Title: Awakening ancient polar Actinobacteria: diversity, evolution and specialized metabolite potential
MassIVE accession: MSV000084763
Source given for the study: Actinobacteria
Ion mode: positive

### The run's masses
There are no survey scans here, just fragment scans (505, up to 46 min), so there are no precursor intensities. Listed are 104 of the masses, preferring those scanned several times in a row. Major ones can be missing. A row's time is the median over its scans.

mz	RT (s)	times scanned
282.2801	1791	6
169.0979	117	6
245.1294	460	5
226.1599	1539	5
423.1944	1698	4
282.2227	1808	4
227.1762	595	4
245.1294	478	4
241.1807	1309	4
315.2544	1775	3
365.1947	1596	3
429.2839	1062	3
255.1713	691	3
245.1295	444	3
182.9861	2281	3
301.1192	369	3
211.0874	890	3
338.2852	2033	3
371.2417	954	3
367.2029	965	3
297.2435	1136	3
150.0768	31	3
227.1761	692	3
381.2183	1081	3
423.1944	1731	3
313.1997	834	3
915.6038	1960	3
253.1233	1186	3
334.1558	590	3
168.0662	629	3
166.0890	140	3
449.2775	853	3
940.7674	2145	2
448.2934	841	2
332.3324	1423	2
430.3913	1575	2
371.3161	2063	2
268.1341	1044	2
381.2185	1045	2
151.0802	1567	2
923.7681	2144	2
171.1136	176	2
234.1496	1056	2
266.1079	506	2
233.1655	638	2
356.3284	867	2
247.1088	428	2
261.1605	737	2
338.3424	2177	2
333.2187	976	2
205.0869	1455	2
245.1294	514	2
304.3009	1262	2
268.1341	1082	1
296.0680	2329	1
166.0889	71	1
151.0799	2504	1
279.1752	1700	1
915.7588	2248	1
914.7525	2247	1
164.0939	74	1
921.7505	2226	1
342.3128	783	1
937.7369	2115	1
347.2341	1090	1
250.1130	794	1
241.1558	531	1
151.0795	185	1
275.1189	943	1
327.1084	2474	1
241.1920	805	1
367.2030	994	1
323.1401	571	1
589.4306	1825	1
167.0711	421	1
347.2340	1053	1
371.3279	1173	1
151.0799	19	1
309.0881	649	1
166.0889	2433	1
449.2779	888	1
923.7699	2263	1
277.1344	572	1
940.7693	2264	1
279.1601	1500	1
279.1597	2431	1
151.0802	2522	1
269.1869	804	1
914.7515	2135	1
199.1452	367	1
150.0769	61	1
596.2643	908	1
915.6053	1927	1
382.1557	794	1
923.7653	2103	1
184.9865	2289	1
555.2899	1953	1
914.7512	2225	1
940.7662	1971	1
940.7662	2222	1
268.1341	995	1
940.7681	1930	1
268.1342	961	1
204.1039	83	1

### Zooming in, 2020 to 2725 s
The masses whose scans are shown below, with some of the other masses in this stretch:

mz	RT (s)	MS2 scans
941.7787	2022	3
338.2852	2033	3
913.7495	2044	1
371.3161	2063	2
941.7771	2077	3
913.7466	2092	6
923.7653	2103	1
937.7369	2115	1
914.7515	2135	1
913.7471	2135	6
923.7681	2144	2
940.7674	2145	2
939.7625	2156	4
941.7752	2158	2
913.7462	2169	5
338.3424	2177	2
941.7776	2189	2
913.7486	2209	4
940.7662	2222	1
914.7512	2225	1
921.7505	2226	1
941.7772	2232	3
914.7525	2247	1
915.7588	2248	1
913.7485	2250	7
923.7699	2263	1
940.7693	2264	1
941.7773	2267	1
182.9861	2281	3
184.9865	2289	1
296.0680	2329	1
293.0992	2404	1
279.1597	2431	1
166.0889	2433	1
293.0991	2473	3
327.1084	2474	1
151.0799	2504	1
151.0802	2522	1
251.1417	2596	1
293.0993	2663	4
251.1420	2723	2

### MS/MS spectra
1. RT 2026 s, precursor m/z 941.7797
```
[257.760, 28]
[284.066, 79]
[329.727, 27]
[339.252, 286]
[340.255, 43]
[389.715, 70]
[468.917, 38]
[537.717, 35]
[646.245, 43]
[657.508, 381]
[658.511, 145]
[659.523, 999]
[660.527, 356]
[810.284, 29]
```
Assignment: Ion formula probably C57H106NaO8+.
Fragment ions:
339.252 = C18H36NaO4+
657.508 = C39H70NaO6+
659.523 = C39H72NaO6+

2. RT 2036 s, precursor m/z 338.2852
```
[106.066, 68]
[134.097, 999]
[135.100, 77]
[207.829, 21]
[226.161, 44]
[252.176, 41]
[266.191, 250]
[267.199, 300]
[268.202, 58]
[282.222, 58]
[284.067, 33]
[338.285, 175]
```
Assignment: [M+H]+ of C24H35N, probably CC(C)(C)CC(C)(C)c1ccc(Nc2ccc(C(C)(C)C)cc2)cc1. Confidence 0.75. Class: Benzene and substituted derivatives.
Fragment ions:
106.066 = C7H8N+
134.097 = C9H12N+
252.176 = C18H22N+ (loss of C6H14)
266.191 = C19H24N+ (loss of C5H12)
267.199 = C19H25N+•
282.222 = C20H28N+ (loss of C4H8)
338.285 = C24H36N+ precursor
Ranked candidates for C24H35N [M+H]+:
CC(C)(C)CC(C)(C)c1ccc(Nc2ccc(C(C)(C)C)cc2)cc1, p=0.75
other, p=0.25

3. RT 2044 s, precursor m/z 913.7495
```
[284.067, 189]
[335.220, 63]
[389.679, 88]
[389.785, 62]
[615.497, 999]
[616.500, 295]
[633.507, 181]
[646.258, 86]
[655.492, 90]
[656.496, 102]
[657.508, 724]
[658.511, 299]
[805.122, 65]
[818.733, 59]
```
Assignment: Ion formula probably C55H102NaO8+. Confidence 0.61.
Fragment ions:
335.220 = C18H32NaO4+
615.497 = C37H68NaO5+
633.507 = C37H70NaO6+
655.492 = C39H68NaO6+
657.508 = C39H70NaO6+

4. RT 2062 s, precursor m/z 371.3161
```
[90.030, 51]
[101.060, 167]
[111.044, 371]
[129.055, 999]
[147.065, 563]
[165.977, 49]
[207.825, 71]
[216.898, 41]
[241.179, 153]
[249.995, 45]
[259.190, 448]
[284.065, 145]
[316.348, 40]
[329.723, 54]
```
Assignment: Tentatively Di(2-ethylhexyl) adipate, CCCCC(CC)COC(=O)CCCCC(=O)OCC(CC)CCCC (C22H42O4, [M+H]+). Confidence 0.68. Class: Fatty Acyls.
Fragment ions:
101.060 = C5H9O2+
111.044 = C6H7O2+
129.055 = C6H9O3+
147.065 = C6H11O4+
259.190 = C14H27O4+
Ranked candidates for C22H42O4 [M+H]+:
Di(2-ethylhexyl) adipate, CCCCC(CC)COC(=O)CCCCC(=O)OCC(CC)CCCC, p=0.68
bis(2,2,4-trimethylpentyl) hexanedioate, CC(C)CC(C)(C)COC(=O)CCCCC(=O)OCC(C)(C)CC(C)C, p=0.05
Dioctyl adipate, CCCCCCCCOC(=O)CCCCC(=O)OCCCCCCCC, p=0.04
other, p=0.23

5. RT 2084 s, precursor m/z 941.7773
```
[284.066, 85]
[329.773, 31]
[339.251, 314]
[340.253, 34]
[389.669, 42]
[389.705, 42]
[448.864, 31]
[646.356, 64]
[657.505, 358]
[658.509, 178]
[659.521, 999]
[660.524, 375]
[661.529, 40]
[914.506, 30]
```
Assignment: Ion formula probably C57H106NaO8+.
Fragment ions:
339.251 = C18H36NaO4+
657.505 = C39H70NaO6+
659.521 = C39H72NaO6+

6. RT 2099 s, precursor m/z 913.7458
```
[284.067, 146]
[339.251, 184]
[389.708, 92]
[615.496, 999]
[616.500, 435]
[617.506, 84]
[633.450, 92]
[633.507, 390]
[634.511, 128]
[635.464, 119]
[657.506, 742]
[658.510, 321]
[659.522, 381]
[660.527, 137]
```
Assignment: Ion formula probably C55H102NaO8+.
Fragment ions:
339.251 = C18H36NaO4+
615.496 = C37H68NaO5+
633.507 = C37H70NaO6+
657.506 = C39H70NaO6+
659.522 = C39H72NaO6+

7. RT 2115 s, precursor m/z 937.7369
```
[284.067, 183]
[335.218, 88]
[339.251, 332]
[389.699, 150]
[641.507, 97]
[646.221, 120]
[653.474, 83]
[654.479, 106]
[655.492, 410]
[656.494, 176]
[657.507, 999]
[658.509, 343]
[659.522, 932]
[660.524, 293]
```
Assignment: Ion formula probably C57H100NaO8+. What was isolated is the M+2 isotope of that ion. Confidence 0.52.

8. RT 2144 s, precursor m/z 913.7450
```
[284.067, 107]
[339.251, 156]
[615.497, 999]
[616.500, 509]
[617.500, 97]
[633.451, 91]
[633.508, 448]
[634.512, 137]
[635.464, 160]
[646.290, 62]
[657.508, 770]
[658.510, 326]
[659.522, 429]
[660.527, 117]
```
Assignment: Ion formula probably C55H102NaO8+.
Fragment ions:
339.251 = C18H36NaO4+
615.497 = C37H68NaO5+
657.508 = C39H70NaO6+
659.522 = C39H72NaO6+

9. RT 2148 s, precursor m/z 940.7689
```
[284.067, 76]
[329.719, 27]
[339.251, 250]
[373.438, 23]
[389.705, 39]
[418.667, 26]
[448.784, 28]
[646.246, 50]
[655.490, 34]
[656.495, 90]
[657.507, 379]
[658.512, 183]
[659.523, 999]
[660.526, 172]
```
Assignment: Ion formula probably C57H104NaO8+.

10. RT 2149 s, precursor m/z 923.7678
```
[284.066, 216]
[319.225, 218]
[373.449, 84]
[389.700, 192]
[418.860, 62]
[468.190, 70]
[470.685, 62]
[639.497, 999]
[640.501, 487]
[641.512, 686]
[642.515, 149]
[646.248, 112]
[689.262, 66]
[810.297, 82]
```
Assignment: Ion formula probably C57H104NaO7+. This ion alone may not settle the call. Confidence 0.51.
Fragment ions:
319.225 = C18H32NaO3+
639.497 = C39H68NaO5+
641.512 = C39H70NaO5+

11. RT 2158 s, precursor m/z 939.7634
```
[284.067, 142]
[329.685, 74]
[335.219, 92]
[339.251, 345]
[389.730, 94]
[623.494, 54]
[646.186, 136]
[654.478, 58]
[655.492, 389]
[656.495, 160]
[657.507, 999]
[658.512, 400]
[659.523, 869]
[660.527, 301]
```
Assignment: Ion formula probably C57H104NaO8+.
Fragment ions:
335.219 = C18H32NaO4+
339.251 = C18H36NaO4+
655.492 = C39H68NaO6+
657.507 = C39H70NaO6+

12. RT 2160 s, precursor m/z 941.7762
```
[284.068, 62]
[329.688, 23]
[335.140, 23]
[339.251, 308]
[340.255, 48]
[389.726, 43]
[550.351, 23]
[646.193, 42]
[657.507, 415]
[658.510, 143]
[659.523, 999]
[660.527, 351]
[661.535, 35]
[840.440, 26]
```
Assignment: Ion formula probably C57H106NaO8+.
Fragment ions:
339.251 = C18H36NaO4+
657.507 = C39H70NaO6+
659.523 = C39H72NaO6+

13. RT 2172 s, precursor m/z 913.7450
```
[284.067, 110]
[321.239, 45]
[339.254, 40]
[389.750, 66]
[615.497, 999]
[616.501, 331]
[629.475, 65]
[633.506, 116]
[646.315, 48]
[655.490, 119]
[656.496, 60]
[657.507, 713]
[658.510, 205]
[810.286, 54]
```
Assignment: Ion formula probably C55H102NaO8+. Confidence 0.61.
Fragment ions:
339.254 = C20H35O4+
615.497 = C37H68NaO5+
629.475 = C37H66NaO6+
633.506 = C37H70NaO6+
655.490 = C39H68NaO6+
657.507 = C39H70NaO6+

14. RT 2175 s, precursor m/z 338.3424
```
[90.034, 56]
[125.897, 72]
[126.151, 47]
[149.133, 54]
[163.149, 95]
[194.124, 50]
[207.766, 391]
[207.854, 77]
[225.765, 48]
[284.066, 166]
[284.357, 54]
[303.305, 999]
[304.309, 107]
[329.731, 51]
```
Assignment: Ion formula probably C22H44NO+. Confidence 0.69.
Fragment ions:
149.133 = C11H17+
163.149 = C12H19+
303.305 = C22H39+ (loss of H2O + NH3)

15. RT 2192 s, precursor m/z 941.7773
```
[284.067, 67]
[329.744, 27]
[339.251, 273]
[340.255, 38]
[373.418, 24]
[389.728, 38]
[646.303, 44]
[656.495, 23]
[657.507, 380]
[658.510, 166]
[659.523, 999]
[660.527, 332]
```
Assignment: Ion formula probably C57H106NaO8+.
Fragment ions:
339.251 = C18H36NaO4+
657.507 = C39H70NaO6+
659.523 = C39H72NaO6+

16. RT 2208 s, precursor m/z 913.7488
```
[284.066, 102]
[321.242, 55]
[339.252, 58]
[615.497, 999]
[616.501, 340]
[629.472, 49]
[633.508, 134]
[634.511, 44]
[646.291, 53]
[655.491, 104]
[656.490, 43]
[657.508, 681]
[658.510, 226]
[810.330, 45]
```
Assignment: Ion formula probably C55H102NaO8+. Confidence 0.61.
Fragment ions:
321.242 = C18H34NaO3+
339.252 = C18H36NaO4+
655.491 = C39H68NaO6+
657.508 = C39H70NaO6+

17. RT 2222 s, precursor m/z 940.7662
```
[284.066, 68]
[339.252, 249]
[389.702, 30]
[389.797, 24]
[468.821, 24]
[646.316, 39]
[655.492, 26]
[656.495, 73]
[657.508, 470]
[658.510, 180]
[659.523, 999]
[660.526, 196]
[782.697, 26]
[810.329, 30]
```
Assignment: Ion formula probably C57H104NaO8+.

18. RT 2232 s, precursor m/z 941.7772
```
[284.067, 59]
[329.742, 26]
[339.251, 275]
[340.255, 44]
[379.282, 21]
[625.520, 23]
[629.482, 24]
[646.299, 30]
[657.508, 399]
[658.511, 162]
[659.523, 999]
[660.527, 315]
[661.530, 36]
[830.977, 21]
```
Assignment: Ion formula probably C57H106NaO8+.
Fragment ions:
339.251 = C18H36NaO4+
657.508 = C39H70NaO6+

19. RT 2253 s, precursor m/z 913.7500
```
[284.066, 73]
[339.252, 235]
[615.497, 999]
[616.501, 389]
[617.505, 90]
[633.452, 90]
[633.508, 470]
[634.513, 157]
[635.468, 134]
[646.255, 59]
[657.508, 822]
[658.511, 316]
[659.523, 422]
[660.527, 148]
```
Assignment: Ion formula probably C55H102NaO8+.
Fragment ions:
339.252 = C18H36NaO4+
657.508 = C39H70NaO6+
659.523 = C39H72NaO6+

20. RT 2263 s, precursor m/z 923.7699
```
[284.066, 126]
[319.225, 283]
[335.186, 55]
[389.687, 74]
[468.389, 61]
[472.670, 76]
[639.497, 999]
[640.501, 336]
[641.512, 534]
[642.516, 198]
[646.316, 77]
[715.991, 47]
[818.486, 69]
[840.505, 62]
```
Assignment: Ion formula probably C57H104NaO7+. This ion alone may not settle the call. Confidence 0.74.
Fragment ions:
319.225 = C18H32NaO3+
335.186 = C19H27O5+
639.497 = C39H68NaO5+
641.512 = C39H70NaO5+

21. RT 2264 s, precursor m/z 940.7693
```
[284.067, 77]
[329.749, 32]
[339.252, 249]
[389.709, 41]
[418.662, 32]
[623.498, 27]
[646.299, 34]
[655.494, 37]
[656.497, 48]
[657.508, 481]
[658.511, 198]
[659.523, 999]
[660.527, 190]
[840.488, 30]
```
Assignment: Ion formula probably C57H104NaO8+.

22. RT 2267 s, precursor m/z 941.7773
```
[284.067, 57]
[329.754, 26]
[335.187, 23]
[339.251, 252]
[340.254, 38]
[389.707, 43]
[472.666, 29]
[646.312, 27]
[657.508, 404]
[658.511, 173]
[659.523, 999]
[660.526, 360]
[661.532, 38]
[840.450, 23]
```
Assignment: Ion formula probably C57H106NaO8+.
Fragment ions:
339.251 = C18H36NaO4+
657.508 = C39H70NaO6+

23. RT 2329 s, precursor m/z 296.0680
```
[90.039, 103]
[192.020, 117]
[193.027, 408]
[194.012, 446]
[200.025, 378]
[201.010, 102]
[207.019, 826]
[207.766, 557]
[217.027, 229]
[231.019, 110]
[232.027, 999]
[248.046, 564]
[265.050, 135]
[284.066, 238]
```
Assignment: Ranked ion formulas (unconfirmed): C15H10N3O4+, score 0.45. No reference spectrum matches.

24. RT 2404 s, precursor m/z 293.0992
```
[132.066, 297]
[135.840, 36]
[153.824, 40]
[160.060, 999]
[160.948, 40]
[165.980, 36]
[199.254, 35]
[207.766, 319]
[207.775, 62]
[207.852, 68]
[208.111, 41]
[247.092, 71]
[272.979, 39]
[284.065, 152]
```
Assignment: Ion formula probably C10H17N2O8+. The call may need more than this one scan. Confidence 0.66.
Fragment ions:
132.066 = C5H10NO3+
160.060 = C6H10NO4+
247.092 = C9H15N2O6+ (loss of CH2O2)
Ranked candidates for C10H16N2O8 [M+H]+:
EDTA, O=C(O)CN(CCN(CC(=O)O)CC(=O)O)CC(=O)O, p=0.48
other, p=0.52

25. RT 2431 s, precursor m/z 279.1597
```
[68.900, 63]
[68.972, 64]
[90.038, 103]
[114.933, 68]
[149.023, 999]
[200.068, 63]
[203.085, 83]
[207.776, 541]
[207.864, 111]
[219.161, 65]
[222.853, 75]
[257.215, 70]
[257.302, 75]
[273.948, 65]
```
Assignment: C16H23O4+; most likely C16H22O4 as [M+H]+. No structure assigned. Confidence 0.72. Class: Benzene and substituted derivatives.
Fragment ions:
149.023 = C8H5O3+
Ranked candidates for C16H22O4 [M+H]+:
Octyl hydrogen phthalate, CCCCCCCCOC(=O)c1ccccc1C(=O)O, p=0.05
Diisobutyl phthalate, CC(C)COC(=O)c1ccccc1C(=O)OCC(C)C, p=0.04
Dibutyl phthalate, CCCCOC(=O)c1ccccc1C(=O)OCCCC, p=0.04
other, p=0.87

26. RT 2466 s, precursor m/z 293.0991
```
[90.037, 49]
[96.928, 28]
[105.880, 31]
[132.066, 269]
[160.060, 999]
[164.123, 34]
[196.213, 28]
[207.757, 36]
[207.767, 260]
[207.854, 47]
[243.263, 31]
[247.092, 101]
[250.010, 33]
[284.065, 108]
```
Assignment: Ion formula probably C10H17N2O8+. The call may need more than this one scan. Confidence 0.68.
Fragment ions:
132.066 = C5H10NO3+
160.060 = C6H10NO4+
247.092 = C9H15N2O6+ (loss of CH2O2)
Ranked candidates for C10H16N2O8 [M+H]+:
EDTA, O=C(O)CN(CCN(CC(=O)O)CC(=O)O)CC(=O)O, p=0.48
other, p=0.52

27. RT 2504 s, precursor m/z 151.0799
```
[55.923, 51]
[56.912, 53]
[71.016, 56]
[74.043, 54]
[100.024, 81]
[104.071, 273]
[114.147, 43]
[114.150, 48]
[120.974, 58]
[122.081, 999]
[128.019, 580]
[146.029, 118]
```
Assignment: Ion formula probably C5H12NO4+. What was isolated is the M+1 isotope of that ion. Confidence 0.88.

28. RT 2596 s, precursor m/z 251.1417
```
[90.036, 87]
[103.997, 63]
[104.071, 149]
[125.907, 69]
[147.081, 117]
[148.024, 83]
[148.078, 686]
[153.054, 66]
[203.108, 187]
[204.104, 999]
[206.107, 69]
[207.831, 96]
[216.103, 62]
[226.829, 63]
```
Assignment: Small ions: 104.071 C4H10NO2+. Formula: undetermined. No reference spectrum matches.

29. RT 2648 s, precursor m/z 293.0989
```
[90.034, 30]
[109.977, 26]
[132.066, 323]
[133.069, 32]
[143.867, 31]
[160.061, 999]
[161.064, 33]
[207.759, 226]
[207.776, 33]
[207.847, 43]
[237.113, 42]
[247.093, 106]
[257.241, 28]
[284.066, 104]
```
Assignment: [M+H]+ of C10H16N2O8, probably EDTA, O=C(O)CN(CCN(CC(=O)O)CC(=O)O)CC(=O)O. Confidence 0.88. Class: Carboxylic acids and derivatives. This scan alone may not settle the call.
Fragment ions:
132.066 = C5H10NO3+
160.061 = C6H10NO4+
247.093 = C9H15N2O6+ (loss of CH2O2)
Ranked candidates for C10H16N2O8 [M+H]+:
EDTA, O=C(O)CN(CCN(CC(=O)O)CC(=O)O)CC(=O)O, p=0.88
other, p=0.12

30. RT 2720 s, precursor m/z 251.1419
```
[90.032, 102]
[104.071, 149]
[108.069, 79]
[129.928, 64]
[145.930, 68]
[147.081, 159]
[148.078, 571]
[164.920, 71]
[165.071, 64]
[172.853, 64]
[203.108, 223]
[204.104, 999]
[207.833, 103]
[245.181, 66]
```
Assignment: Small ions: 165.071 C13H9+, 104.071 C4H10NO2+. Formula: undetermined. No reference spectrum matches.

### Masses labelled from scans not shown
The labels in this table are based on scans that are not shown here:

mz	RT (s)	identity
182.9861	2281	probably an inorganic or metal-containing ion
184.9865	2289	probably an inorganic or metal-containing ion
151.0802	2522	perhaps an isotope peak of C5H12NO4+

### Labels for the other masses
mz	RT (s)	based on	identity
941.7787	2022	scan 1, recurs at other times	tentatively C57H106NaO8+ (perhaps background, or a peak's tail)
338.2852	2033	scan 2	likely CC(C)(C)CC(C)(C)c1ccc(Nc2ccc(C(C)(C)C)cc2)cc1, C24H35N [M+H]+, usually a lab contaminant
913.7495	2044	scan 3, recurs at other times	tentatively C55H102NaO8+ (perhaps background, or a peak's tail)
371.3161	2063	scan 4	tentatively Di(2-ethylhexyl) adipate, C22H42O4 [M+H]+, usually a lab contaminant
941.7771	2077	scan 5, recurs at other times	tentatively C57H106NaO8+ (perhaps background, or a peak's tail)
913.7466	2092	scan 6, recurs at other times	tentatively C55H102NaO8+ (perhaps background, or a peak's tail)
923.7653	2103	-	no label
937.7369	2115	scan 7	perhaps an isotope peak of C57H100NaO8+
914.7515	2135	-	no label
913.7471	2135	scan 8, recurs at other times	tentatively C55H102NaO8+ (perhaps background, or a peak's tail)
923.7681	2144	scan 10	tentatively C57H104NaO7+
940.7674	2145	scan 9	perhaps an isotope peak of C57H104NaO8+
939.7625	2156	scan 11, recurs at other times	tentatively C57H104NaO8+ (perhaps background, or a peak's tail)
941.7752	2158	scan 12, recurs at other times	tentatively C57H106NaO8+ (perhaps background, or a peak's tail)
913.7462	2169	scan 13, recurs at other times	tentatively C55H102NaO8+ (perhaps background, or a peak's tail)
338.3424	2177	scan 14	tentatively C22H44NO+
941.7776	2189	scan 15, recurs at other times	tentatively C57H106NaO8+ (perhaps background, or a peak's tail)
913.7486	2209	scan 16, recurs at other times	tentatively C55H102NaO8+ (perhaps background, or a peak's tail)
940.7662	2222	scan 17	perhaps an isotope peak of C57H104NaO8+
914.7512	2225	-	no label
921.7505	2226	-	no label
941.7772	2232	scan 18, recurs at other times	tentatively C57H106NaO8+ (perhaps background, or a peak's tail)
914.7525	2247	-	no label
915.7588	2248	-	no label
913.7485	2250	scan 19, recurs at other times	tentatively C55H102NaO8+ (perhaps background, or a peak's tail)
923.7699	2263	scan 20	tentatively C57H104NaO7+
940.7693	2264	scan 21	perhaps an isotope peak of C57H104NaO8+
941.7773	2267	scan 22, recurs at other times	tentatively C57H106NaO8+ (perhaps background, or a peak's tail)
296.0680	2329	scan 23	no label
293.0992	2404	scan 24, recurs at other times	tentatively C10H17N2O8+ (perhaps background, or a peak's tail)
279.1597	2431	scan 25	probably C16H22O4 [M+H]+
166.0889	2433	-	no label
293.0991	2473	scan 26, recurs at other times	tentatively C10H17N2O8+ (perhaps background, or a peak's tail)
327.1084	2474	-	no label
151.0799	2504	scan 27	perhaps an isotope peak of C5H12NO4+
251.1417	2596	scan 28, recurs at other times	no label (perhaps background, or a peak's tail)
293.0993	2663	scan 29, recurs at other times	likely EDTA, C10H16N2O8 [M+H]+, usually a lab contaminant (perhaps background, or a peak's tail)
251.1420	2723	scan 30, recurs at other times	no label (perhaps background, or a peak's tail)